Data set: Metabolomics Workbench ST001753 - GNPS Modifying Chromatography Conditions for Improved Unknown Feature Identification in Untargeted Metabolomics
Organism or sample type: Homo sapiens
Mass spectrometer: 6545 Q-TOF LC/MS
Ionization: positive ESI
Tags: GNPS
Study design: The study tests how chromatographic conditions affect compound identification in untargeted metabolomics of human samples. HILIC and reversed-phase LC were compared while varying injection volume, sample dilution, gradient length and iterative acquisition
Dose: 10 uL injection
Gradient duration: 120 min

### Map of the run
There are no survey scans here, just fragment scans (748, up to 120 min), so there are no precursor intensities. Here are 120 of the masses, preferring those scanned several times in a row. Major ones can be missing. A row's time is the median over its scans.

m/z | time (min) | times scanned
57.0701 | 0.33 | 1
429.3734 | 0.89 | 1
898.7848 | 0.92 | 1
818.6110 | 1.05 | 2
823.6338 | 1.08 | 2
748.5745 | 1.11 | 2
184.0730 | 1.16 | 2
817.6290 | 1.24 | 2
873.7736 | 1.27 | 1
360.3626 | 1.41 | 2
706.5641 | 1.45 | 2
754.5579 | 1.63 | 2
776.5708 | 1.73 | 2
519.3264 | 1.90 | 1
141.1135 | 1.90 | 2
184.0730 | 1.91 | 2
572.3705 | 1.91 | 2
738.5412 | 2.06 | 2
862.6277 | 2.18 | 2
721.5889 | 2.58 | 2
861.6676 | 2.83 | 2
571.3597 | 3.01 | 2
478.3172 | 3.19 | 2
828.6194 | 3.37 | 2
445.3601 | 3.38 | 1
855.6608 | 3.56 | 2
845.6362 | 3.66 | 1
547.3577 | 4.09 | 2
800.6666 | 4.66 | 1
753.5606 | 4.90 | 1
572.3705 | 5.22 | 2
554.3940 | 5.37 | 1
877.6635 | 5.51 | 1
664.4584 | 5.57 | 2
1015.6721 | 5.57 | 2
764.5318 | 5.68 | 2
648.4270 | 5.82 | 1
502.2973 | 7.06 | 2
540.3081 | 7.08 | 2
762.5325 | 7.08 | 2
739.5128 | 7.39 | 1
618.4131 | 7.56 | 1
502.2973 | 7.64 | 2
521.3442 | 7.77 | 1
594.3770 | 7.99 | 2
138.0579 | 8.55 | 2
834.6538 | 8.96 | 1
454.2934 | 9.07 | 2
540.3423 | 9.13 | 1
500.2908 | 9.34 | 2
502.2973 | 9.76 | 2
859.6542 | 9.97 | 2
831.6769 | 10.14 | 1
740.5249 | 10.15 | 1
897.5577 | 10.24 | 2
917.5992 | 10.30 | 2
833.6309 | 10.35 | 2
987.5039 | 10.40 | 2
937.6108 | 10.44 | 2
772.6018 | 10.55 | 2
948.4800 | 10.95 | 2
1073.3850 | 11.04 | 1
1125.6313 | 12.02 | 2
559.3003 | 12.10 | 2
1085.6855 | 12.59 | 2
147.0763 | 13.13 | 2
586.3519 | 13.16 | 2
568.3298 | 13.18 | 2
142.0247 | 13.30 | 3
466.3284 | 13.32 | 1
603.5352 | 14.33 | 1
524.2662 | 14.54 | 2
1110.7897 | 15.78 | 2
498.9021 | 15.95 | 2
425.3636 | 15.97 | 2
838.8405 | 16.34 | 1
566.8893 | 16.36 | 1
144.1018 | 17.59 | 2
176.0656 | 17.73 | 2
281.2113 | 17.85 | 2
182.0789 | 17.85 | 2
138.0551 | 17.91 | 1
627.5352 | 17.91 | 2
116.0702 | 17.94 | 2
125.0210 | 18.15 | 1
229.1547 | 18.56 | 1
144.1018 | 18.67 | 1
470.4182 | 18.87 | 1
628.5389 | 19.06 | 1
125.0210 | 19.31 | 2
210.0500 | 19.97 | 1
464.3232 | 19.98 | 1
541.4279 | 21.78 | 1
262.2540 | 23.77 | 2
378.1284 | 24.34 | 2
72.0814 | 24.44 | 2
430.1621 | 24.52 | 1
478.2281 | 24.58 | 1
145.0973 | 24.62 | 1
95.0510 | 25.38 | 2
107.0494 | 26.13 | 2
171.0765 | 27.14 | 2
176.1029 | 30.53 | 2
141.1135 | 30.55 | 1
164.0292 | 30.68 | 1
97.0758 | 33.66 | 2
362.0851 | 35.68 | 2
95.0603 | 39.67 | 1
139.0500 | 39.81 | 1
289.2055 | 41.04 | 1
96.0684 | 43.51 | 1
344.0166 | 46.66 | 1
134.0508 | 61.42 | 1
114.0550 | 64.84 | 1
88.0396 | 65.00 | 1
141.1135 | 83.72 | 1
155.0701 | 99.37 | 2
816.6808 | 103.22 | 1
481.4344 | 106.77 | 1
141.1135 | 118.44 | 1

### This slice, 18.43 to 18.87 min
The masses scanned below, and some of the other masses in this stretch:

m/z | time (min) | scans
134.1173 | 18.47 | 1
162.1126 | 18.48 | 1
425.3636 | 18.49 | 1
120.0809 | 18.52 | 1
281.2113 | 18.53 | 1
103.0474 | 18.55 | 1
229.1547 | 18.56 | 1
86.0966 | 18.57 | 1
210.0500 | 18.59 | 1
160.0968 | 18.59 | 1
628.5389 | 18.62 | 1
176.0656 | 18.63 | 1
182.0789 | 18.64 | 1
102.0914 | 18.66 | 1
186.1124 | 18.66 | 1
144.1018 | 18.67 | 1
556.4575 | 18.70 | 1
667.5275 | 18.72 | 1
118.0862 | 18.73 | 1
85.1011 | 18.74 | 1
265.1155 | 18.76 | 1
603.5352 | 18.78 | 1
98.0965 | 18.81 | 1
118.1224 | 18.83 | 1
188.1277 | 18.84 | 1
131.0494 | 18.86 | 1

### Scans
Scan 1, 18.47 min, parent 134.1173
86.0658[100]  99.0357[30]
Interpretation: Ion formula probably C6H16NO2+. Much of the strong signal is not assigned to this ion.

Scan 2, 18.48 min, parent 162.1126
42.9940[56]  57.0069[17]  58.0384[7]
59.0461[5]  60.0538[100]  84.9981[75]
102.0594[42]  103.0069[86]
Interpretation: The ion is C7H16NO3+. A better scan would help confirm this. Much of the strong signal is not assigned to this ion.

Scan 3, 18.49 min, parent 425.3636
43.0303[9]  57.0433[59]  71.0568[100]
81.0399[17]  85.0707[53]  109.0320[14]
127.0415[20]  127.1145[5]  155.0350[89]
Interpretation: The ion is C26H49O4+. A better scan would help confirm this. Much of the strong signal is not assigned to this ion.

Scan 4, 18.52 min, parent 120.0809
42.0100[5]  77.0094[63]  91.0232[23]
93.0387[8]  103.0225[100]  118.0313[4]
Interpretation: Ion formula probably C8H10N+. Much of the strong signal is not assigned to this ion.

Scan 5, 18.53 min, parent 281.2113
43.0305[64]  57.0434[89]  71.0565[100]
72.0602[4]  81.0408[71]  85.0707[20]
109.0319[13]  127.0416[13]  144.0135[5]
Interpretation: The ion is C17H29O3+. A better scan would help confirm this. Much of the strong signal is not assigned to this ion.

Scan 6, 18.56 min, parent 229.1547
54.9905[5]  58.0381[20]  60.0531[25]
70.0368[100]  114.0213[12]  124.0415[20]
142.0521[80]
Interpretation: The ion is C11H21N2O3+. A better scan would help confirm this. Much of the strong signal is not assigned to this ion.

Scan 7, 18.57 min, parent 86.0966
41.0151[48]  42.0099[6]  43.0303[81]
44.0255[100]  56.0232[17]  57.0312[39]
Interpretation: Ion formula probably C5H12N+. Possibly formed in the source. Much of the strong signal is not assigned to this ion.

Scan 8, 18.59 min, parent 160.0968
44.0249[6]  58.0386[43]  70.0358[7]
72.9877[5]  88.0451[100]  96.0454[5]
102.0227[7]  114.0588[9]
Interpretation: The ion is C7H14NO3+. A better scan would help confirm this.

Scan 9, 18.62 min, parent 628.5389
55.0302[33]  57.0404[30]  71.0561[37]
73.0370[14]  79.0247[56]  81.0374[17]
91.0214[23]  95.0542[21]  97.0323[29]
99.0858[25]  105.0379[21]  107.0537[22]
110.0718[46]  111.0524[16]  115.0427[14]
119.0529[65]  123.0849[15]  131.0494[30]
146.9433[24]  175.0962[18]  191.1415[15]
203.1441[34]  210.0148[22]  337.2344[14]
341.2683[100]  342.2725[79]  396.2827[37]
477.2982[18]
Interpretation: Low-mass fragments fit 55.0302 C2H3N2+. Formula: undetermined. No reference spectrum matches.

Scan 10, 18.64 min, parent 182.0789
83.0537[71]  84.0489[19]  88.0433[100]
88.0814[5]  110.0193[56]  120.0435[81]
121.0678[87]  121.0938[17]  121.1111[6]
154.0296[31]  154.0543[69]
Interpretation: Ion formula probably C7H13NNaO3+. A better scan would help confirm this.

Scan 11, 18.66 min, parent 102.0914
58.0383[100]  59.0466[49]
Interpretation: Ion formula probably C5H12NO+. Much of the strong signal is not assigned to this ion.

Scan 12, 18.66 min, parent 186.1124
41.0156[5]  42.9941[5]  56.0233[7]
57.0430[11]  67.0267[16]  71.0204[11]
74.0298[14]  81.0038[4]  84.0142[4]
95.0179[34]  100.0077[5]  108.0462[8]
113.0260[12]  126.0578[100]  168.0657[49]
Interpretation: Ion formula probably C9H16NO3+. Much of the strong signal is not assigned to this ion.

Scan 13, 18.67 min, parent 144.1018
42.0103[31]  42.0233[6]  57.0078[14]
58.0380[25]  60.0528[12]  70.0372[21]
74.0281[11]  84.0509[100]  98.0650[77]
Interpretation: Ion formula probably C7H14NO2+.

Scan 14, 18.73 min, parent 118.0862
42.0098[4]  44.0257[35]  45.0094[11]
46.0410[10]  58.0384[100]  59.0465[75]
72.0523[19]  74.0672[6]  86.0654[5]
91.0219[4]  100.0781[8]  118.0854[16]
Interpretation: Ion formula probably C5H12NO2+. Much of the strong signal is not assigned to this ion.

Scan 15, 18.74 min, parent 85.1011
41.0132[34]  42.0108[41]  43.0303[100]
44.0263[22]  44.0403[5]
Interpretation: Ion formula probably C6H13+. Much of the strong signal is not assigned to this ion.

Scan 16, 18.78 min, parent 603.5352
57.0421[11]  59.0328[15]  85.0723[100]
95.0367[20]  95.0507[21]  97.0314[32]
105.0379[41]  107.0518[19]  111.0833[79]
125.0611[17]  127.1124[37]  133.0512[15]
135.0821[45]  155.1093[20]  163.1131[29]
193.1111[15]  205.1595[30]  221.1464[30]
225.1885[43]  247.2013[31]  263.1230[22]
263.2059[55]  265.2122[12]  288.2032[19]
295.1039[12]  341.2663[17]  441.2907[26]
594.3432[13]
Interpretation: Ion formula probably C39H71O4+. A better scan would help confirm this.

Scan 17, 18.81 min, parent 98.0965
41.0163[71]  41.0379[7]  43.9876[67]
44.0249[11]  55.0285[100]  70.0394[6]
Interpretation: Ion formula probably C6H12N+. Much of the strong signal is not assigned to this ion.

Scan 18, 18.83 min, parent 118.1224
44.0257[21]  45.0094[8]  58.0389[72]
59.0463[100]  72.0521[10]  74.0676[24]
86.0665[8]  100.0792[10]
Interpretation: The ion is C6H16NO+. Much of the strong signal is not assigned to this ion.

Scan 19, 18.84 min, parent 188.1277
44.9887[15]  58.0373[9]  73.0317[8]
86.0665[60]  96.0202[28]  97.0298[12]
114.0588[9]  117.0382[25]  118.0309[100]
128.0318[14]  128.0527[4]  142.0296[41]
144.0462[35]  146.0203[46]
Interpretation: Ion formula probably C9H18NO3+. A better scan would help confirm this. Much of the strong signal is not assigned to this ion.

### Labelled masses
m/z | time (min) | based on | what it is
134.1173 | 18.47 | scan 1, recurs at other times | tentatively C6H16NO2+ (the spectrum may be mixed) (perhaps background, or a peak's tail)
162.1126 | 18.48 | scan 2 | probably C7H16NO3+ (the spectrum may be mixed)
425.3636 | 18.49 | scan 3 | probably C26H49O4+ (the spectrum may be mixed)
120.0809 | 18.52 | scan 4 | tentatively C8H10N+ (the spectrum may be mixed)
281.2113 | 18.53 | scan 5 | probably C17H29O3+ (the spectrum may be mixed)
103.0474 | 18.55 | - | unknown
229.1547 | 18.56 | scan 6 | probably C11H21N2O3+ (the spectrum may be mixed)
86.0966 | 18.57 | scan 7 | tentatively C5H12N+ (the spectrum may be mixed)
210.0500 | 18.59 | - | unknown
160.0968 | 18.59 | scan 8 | probably C7H14NO3+
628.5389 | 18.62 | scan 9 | unknown
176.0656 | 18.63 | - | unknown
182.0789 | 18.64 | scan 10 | tentatively C7H13NNaO3+
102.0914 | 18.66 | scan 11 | tentatively C5H12NO+ (the spectrum may be mixed)
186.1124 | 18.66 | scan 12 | tentatively C9H16NO3+ (the spectrum may be mixed)
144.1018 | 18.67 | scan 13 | tentatively C7H14NO2+
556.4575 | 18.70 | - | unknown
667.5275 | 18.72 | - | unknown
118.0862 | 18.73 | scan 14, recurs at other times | tentatively C5H12NO2+ (the spectrum may be mixed) (perhaps background, or a peak's tail)
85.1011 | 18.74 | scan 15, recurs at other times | tentatively C6H13+ (the spectrum may be mixed) (perhaps background, or a peak's tail)
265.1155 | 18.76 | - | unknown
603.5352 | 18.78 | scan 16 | tentatively C39H71O4+
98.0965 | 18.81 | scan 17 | tentatively C6H12N+ (the spectrum may be mixed)
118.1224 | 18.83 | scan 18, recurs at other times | probably C6H16NO+ (the spectrum may be mixed) (perhaps background, or a peak's tail)
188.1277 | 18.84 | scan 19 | tentatively C9H18NO3+ (the spectrum may be mixed)
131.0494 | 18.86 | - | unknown